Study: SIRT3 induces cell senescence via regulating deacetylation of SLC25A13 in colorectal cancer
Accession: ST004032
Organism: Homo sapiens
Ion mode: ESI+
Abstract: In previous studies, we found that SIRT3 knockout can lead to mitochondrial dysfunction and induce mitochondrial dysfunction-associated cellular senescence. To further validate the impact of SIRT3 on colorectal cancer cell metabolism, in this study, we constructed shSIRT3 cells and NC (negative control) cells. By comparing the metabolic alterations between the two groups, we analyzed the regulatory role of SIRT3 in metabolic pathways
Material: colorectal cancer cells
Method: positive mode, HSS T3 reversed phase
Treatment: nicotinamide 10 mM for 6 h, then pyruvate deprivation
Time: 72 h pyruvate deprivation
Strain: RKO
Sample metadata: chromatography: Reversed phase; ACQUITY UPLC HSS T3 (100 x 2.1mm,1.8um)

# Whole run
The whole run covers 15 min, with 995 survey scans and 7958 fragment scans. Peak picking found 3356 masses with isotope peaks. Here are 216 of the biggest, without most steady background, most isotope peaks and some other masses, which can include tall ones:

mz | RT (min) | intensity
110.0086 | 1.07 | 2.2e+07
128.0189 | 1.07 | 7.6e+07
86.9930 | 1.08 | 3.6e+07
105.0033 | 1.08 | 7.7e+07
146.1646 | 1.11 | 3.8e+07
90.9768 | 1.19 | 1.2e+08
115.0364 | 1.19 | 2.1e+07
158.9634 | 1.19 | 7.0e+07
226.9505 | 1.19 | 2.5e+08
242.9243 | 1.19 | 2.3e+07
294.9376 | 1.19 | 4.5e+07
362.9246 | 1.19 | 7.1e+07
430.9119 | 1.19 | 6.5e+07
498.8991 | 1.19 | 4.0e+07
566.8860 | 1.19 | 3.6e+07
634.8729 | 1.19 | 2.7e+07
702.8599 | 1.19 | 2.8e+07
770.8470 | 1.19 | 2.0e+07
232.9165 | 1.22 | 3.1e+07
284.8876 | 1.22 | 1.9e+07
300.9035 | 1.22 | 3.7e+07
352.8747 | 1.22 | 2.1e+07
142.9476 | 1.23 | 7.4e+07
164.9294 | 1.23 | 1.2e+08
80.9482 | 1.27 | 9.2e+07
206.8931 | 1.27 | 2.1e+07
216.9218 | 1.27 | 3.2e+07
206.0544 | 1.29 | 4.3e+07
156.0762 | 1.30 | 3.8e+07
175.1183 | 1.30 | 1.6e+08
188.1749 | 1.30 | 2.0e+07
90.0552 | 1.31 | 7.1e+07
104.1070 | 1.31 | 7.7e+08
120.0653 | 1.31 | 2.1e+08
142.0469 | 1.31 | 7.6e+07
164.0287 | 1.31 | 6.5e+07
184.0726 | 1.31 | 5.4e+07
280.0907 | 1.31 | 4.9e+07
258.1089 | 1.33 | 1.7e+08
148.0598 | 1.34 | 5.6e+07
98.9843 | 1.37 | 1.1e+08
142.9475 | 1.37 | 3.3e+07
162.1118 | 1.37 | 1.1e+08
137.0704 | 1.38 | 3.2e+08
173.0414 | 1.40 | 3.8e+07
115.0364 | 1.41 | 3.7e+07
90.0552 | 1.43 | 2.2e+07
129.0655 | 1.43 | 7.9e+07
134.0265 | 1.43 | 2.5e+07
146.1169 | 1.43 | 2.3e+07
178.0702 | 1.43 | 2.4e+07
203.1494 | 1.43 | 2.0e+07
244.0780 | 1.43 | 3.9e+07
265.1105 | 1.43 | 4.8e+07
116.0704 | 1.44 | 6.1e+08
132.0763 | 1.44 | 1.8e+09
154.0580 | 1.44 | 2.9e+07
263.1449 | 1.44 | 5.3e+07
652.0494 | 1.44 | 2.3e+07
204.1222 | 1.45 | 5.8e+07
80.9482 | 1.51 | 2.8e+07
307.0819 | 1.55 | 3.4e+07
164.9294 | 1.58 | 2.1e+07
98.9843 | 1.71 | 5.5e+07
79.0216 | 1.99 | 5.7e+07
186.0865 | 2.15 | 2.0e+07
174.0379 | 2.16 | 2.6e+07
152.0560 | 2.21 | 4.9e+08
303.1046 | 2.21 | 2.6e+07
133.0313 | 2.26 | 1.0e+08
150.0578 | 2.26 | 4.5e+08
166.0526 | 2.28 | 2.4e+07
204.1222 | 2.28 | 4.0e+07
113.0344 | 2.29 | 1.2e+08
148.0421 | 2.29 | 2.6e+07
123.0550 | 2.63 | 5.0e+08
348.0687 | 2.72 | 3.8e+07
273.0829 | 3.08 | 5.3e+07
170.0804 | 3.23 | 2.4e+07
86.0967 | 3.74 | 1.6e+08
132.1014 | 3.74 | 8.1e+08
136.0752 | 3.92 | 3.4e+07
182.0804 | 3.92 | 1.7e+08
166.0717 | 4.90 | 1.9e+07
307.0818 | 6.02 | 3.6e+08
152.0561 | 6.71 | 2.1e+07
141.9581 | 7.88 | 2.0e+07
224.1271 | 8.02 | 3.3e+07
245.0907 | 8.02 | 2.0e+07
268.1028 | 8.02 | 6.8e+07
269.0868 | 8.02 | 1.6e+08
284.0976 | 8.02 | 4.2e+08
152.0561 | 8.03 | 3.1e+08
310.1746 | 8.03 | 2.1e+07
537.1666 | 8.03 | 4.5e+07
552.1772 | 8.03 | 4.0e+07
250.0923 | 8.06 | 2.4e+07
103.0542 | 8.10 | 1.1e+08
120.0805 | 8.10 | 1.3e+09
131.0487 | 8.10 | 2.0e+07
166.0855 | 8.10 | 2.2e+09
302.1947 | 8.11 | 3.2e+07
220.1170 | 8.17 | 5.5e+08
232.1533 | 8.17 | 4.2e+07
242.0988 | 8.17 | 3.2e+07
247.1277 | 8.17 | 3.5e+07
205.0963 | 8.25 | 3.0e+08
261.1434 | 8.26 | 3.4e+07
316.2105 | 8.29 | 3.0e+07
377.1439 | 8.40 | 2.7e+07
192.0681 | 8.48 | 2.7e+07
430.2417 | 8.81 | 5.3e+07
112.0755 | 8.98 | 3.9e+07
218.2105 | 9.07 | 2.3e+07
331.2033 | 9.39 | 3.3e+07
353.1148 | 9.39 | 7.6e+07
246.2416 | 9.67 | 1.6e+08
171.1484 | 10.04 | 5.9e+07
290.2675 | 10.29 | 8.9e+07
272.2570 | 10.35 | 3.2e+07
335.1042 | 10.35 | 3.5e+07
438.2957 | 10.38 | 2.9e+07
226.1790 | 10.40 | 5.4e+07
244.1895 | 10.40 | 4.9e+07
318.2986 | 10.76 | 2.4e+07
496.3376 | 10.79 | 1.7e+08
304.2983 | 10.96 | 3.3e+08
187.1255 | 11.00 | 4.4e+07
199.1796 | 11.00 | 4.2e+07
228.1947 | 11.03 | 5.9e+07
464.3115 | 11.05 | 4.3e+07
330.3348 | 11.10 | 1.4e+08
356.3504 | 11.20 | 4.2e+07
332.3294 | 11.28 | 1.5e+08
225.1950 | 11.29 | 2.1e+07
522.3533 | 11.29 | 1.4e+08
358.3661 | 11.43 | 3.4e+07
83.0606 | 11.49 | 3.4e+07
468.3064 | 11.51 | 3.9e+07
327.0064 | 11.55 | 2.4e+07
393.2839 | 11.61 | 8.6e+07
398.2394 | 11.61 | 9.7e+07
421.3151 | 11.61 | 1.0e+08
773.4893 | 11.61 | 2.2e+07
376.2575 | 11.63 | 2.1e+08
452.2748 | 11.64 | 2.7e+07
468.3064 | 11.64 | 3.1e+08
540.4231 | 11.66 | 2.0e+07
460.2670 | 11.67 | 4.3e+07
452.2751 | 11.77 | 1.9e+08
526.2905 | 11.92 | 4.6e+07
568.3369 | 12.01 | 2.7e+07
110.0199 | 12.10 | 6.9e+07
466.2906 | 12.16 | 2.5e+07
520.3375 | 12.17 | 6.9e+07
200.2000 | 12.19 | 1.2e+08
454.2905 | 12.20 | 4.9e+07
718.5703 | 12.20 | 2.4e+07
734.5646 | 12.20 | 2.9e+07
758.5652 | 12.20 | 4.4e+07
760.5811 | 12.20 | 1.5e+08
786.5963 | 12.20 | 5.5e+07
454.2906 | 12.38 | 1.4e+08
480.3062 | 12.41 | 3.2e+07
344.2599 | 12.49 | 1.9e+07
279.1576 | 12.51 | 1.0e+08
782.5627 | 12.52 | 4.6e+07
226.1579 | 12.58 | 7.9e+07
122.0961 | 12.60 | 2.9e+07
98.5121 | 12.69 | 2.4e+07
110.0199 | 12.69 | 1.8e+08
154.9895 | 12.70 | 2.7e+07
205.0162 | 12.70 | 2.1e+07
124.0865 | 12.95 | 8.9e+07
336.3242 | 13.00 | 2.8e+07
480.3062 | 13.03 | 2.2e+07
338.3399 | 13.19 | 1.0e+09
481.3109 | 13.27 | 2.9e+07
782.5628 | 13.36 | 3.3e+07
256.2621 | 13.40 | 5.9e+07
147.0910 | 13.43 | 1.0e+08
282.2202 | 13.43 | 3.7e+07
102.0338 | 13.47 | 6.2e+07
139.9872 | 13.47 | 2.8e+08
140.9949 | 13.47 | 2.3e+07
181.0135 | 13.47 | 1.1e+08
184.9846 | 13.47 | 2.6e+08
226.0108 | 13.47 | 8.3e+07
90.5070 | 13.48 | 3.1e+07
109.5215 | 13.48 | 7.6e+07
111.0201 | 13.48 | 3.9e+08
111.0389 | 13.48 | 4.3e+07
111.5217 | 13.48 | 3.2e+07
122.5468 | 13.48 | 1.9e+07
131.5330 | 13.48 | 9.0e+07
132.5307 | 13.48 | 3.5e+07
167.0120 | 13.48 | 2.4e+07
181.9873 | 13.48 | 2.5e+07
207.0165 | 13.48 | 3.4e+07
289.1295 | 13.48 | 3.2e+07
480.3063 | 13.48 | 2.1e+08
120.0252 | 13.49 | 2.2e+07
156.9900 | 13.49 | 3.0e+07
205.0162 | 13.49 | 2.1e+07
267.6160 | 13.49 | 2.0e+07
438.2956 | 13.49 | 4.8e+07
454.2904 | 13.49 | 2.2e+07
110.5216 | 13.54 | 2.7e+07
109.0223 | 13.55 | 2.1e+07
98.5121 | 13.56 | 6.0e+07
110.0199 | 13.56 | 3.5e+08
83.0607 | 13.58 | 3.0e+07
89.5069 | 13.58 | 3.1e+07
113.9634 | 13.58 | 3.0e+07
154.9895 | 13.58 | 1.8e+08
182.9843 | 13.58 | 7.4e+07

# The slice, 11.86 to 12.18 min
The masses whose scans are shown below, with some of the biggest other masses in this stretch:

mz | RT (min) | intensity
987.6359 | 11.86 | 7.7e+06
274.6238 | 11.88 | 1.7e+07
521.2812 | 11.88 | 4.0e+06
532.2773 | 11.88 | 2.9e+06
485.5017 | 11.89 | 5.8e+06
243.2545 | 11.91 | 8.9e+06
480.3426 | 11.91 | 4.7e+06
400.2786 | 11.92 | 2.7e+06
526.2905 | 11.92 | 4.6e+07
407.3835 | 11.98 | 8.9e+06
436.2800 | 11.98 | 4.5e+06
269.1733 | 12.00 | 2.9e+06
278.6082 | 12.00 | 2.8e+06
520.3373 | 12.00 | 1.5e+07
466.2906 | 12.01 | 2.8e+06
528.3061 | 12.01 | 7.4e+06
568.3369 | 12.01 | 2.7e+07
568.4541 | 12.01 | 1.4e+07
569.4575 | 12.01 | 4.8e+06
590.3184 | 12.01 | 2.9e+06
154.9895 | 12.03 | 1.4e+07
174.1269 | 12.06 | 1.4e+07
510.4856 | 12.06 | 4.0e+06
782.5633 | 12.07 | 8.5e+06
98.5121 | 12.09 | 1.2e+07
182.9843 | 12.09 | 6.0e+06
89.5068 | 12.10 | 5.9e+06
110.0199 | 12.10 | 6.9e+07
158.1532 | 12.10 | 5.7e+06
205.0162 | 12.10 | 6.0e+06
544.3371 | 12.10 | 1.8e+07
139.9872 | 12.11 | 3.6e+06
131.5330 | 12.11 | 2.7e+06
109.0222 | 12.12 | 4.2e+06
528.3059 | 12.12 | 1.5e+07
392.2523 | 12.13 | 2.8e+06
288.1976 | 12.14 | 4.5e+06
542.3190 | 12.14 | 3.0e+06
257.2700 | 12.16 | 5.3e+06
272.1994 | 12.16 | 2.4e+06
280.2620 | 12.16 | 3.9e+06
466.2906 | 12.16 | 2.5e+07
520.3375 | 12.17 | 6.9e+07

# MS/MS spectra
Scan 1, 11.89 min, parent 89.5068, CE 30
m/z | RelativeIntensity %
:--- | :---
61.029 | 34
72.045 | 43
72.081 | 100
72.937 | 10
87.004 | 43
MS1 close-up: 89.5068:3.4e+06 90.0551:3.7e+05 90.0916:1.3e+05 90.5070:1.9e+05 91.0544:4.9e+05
No confident formula. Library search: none.

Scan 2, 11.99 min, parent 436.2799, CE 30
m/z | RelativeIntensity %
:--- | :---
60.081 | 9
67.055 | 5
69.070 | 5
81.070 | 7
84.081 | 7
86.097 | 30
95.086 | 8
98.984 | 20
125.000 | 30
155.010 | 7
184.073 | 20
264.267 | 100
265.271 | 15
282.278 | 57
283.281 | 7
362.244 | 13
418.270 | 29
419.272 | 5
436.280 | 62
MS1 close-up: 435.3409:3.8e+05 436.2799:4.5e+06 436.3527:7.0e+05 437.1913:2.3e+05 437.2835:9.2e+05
The ion is C21H43NO6P+.

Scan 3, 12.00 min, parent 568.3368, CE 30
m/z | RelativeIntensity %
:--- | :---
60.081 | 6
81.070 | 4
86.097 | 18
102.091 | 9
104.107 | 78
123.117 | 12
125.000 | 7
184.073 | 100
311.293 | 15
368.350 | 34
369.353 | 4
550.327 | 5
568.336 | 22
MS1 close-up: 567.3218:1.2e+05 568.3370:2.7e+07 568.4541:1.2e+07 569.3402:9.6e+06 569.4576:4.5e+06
lysophosphatidylcholine; LPC 22:6; C30H50NO7P; [M+H]+.
Peaks: 568.336 C30H51NO7P+ (precursor); 550.327 C30H49NO6P+ (H2O lost); 184.073 C5H15NO4P+; 125.000 C2H6O4P+; 123.117 C9H15+; 104.107 C5H14NO+; 102.091 C5H12NO+; 86.097 C5H12N+; 81.070 C6H9+; 60.081 C3H10N+

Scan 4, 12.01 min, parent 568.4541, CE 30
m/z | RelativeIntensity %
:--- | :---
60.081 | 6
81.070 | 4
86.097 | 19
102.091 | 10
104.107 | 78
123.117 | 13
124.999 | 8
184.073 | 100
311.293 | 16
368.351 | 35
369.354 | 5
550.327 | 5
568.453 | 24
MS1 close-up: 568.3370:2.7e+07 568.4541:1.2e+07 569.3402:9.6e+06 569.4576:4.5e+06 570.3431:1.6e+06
Fragments with one fitting formula: 123.117 C9H15+, 104.107 C5H14NO+, 102.091 C5H12NO+, 86.097 C5H12N+, 60.081 C3H10N+. Often a marker: 104.107 (choline); isomers are possible. No confident formula. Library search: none. The spectrum may be mixed.

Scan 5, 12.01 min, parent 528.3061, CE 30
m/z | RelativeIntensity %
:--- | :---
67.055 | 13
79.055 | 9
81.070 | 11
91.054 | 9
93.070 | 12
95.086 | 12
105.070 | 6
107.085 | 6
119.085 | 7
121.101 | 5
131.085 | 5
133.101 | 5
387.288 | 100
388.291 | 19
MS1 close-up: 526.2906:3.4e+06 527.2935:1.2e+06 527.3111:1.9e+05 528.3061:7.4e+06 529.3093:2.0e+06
Lipid: LPE 22:5 (C27H46NO7P, [M+H]+).
Peaks: 133.101 C10H13+; 131.085 C10H11+; 121.101 C9H13+; 119.085 C9H11+; 107.085 C8H11+; 105.070 C8H9+; 95.086 C7H11+; 93.070 C7H9+; 91.054 C7H7+; 81.070 C6H9+; 79.055 C6H7+; 67.055 C5H7+

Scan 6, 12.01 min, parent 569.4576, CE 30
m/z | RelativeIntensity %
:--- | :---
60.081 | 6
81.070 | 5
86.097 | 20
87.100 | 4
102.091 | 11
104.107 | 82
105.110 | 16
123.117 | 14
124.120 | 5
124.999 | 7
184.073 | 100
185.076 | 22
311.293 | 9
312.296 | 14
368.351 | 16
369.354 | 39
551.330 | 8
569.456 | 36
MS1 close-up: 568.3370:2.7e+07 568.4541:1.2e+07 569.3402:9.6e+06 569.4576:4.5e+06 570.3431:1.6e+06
Fragments with one fitting formula: 123.117 C9H15+, 104.107 C5H14NO+, 102.091 C5H12NO+, 86.097 C5H12N+, 81.070 C6H9+, 60.081 C3H10N+. Often a marker: 104.107 (choline); isomers are possible. No confident formula. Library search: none. The spectrum may be mixed.

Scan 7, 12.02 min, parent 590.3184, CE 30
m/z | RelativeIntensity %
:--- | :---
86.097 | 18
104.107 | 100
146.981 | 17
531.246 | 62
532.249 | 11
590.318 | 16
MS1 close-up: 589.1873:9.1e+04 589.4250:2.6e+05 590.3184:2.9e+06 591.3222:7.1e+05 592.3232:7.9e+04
Elutes with scan 3, and the two masses fit one molecule, C30H50NO7P, as [M+H]+ there and [M+Na]+ here. Tentatively the lipid LPC 22:6 (C30H50NO7P, [M+Na]+).
Peaks: 590.318 C30H50NNaO7P+ (precursor); 531.246 C27H41NaO7P+ (C3H9N lost); 146.981 C2H5NaO4P+; 104.107 C5H14NO+; 86.097 C5H12N+

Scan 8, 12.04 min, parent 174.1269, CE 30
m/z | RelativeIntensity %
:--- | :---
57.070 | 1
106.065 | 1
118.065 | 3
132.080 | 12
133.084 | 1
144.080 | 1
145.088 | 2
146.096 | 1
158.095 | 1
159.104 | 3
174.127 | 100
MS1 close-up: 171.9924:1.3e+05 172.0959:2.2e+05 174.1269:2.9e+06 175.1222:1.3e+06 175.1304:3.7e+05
[M+H]+ of C12H15N, probably 2,2,4-Trimethyl-1,2-dihydroquinoline, CC1=CC(C)(C)Nc2ccccc21. Likely class: Quinolines and derivatives.
Peaks: 174.127 C12H16N+ (precursor); 159.104 C11H13N+•; 146.096 C10H12N+ (C2H4 lost); 145.088 C10H11N+•; 144.080 C10H10N+ (C2H6 lost); 132.080 C9H10N+ (C3H6 lost); 118.065 C8H8N+ (C4H8 lost); 106.065 C7H8N+ (C5H8 lost); 57.070 C4H9+ (C8H7N lost)
Structure candidates for C12H15N [M+H]+, most likely first: 2,2,4-Trimethyl-1,2-dihydroquinoline, CC1=CC(C)(C)Nc2ccccc21: 0.87; not listed: 0.13

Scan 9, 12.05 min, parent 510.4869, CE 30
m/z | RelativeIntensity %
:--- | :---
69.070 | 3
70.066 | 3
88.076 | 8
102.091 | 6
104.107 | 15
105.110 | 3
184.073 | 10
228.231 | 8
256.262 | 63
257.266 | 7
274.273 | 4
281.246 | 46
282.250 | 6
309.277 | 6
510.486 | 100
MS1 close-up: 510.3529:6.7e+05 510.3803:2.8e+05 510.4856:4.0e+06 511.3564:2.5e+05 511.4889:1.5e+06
Fragments with one fitting formula: 104.107 C5H14NO+, 102.091 C5H12NO+, 88.076 C4H10NO+. Often a marker: 104.107 (choline); isomers are possible. No confident formula. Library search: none.

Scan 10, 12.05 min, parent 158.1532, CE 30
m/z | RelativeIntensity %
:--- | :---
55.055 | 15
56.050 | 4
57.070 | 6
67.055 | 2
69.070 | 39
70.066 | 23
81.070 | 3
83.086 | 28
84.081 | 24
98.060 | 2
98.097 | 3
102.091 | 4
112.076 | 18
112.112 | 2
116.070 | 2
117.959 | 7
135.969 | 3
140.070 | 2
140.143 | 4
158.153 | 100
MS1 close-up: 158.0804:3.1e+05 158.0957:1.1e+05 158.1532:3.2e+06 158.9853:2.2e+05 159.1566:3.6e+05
Ion C9H20NO+, likely [M+H]+ of C9H19NO; structure open.
Peaks: 158.153 C9H20NO+ (precursor); 140.143 C9H18N+ (H2O lost); 112.112 C7H14N+ (C2H6O lost); 102.091 C5H12NO+ (C4H8 lost); 98.097 C6H12N+ (C3H8O lost); 84.081 C5H10N+ (C4H10O lost); 83.086 C6H11+ (C3H9NO lost); 81.070 C6H9+; 70.066 C4H8N+ (C5H12O lost); 69.070 C5H9+ (C4H11NO lost); 67.055 C5H7+; 57.070 C4H9+ (C5H11NO lost); 56.050 C3H6N+ (C6H14O lost); 55.055 C4H7+ (C5H13NO lost)

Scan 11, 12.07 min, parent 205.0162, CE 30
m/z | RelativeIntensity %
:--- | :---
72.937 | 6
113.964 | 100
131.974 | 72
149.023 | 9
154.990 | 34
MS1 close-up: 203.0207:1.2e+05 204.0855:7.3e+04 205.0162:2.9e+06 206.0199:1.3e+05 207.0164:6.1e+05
Likely inorganic or metal-containing ion.

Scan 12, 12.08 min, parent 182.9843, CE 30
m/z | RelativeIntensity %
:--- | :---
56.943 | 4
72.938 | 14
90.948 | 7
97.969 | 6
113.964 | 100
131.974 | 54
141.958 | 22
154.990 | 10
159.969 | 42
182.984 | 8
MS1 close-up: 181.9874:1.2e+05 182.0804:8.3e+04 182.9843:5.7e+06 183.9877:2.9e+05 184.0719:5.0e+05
Likely inorganic or metal-containing ion.

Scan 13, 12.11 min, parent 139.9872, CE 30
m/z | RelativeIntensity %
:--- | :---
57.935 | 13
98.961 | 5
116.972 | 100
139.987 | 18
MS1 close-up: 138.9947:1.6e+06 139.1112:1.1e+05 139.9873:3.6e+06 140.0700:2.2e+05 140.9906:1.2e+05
Likely inorganic or metal-containing ion.

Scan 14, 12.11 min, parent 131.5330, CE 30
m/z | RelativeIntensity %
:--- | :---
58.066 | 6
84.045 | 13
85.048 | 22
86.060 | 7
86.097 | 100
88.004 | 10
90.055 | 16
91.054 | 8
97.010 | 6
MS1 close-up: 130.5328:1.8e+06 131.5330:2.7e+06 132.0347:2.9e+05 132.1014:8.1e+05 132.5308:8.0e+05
No confident formula. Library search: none.

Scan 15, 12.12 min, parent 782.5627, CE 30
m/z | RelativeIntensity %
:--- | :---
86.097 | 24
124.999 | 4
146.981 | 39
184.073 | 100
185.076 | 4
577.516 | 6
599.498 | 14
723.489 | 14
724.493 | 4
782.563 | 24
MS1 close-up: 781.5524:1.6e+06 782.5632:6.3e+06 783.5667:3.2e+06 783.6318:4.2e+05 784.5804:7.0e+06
The ion is C42H82NNaO8P+. Likely class: Glycerophospholipids.
Peaks: 782.563 C42H82NNaO8P+ (precursor); 577.516 C35H70NaO4+; 146.981 C2H5NaO4P+; 86.097 C5H12N+

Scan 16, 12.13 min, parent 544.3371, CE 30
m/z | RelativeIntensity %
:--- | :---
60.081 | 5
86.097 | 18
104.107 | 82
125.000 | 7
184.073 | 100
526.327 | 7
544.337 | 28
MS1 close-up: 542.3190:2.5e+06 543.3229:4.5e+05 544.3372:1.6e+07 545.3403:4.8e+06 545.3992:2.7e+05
Lipid: LPC 20:4 (C28H50NO7P, [M+H]+).
Peaks: 544.337 C28H51NO7P+ (precursor); 526.327 C28H49NO6P+ (H2O lost); 184.073 C5H15NO4P+; 125.000 C2H6O4P+; 104.107 C5H14NO+; 86.097 C5H12N+; 60.081 C3H10N+

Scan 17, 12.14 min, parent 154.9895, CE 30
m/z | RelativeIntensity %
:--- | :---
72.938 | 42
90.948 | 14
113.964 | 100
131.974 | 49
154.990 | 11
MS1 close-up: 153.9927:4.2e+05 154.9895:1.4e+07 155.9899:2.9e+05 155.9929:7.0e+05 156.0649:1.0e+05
Likely inorganic or metal-containing ion.

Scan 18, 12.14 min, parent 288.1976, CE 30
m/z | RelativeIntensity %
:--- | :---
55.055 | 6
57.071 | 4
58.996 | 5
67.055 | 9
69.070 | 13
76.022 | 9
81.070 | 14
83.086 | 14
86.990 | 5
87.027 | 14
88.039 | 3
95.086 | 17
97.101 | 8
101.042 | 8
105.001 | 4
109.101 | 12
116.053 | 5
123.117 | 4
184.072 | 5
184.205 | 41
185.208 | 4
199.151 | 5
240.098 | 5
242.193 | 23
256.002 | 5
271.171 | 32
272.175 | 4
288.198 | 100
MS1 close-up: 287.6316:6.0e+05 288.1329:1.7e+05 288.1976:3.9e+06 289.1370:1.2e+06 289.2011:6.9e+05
[M+H]+ of C15H29NO2S; a weak lead is 2-undecyl-1,3-thiazolidine-4-carboxylic Acid, CCCCCCCCCCCC1NC(C(=O)O)CS1 or something close to it. Likely class: Carboxylic acids and derivatives.
Peaks: 288.198 C15H30NO2S+ (precursor); 199.151 C12H23S+ (C3H7NO2 lost); 184.205 C12H26N+ (C3H4O2S lost); 123.117 C9H15+ (C6H15NO2S lost); 116.053 C5H10NS+ (C10H20O2 lost); 109.101 C8H13+ (C7H17NO2S lost); 105.001 C3H5O2S+ (C12H25N lost); 101.042 C5H9S+ (C10H21NO2 lost); 97.101 C7H13+ (C8H17NO2S lost); 95.086 C7H11+ (C8H19NO2S lost); 88.039 C3H6NO2+; 87.027 C4H7S+; 86.990 C3H3OS+; 83.086 C6H11+; 81.070 C6H9+; 76.022 C2H6NS+; 69.070 C5H9+; 67.055 C5H7+; 58.996 C2H3S+; 57.071 C4H9+; 55.055 C4H7+

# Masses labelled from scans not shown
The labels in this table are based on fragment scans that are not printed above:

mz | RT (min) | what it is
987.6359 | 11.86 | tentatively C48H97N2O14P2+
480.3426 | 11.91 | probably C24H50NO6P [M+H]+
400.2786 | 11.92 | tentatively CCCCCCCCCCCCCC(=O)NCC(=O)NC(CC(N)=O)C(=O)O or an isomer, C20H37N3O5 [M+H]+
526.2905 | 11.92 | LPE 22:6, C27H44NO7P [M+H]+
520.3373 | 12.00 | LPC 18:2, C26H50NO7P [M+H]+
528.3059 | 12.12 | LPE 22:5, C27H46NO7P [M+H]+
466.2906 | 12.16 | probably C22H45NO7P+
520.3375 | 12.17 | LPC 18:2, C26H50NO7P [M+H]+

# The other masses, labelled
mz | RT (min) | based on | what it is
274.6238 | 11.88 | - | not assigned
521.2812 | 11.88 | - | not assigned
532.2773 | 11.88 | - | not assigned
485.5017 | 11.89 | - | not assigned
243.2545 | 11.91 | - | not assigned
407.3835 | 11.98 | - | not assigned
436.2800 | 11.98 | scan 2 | probably C21H43NO6P+
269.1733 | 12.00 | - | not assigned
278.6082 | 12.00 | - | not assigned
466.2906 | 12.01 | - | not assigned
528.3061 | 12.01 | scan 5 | LPE 22:5, C27H46NO7P [M+H]+
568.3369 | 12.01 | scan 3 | LPC 22:6, C30H50NO7P [M+H]+
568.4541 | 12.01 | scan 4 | not assigned
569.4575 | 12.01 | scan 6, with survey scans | probably an isotope peak of 568.4541
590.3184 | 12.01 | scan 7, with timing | probably [M+Na]+ of the molecule that gives 568.3369 (LPC 22:6)
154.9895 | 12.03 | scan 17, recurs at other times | probably an inorganic or metal-containing ion (perhaps background, or a peak's tail)
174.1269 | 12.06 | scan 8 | likely 2,2,4-Trimethyl-1,2-dihydroquinoline, C12H15N [M+H]+, usually a lab contaminant
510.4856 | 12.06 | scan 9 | not assigned
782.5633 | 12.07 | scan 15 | C42H82NNaO8P+
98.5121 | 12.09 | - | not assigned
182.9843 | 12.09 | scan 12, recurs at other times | probably an inorganic or metal-containing ion (perhaps background, or a peak's tail)
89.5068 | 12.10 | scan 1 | not assigned
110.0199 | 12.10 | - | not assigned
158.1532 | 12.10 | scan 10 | probably C9H19NO [M+H]+
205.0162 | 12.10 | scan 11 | probably an inorganic or metal-containing ion
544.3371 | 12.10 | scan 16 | LPC 20:4, C28H50NO7P [M+H]+
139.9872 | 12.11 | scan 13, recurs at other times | probably an inorganic or metal-containing ion (perhaps background, or a peak's tail)
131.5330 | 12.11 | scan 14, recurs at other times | not assigned (perhaps background, or a peak's tail)
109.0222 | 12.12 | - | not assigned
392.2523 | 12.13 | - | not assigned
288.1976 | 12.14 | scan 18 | tentatively 2-undecyl-1,3-thiazolidine-4-carboxylic Acid or an isomer, C15H29NO2S [M+H]+
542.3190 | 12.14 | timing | probably [M+Na]+ of the molecule that gives 520.3375 (LPC 18:2)
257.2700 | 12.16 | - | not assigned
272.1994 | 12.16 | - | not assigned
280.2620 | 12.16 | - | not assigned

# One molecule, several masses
- At 12.01 min, 2 masses probably come from one molecule, LPC 22:6 (C30H50NO7P): 568.3369 [M+H]+ and 590.3184 [M+Na]+.
- At 12.17 min, 2 masses probably come from one molecule, LPC 18:2 (C26H50NO7P): 520.3375 [M+H]+ and 542.3190 [M+Na]+.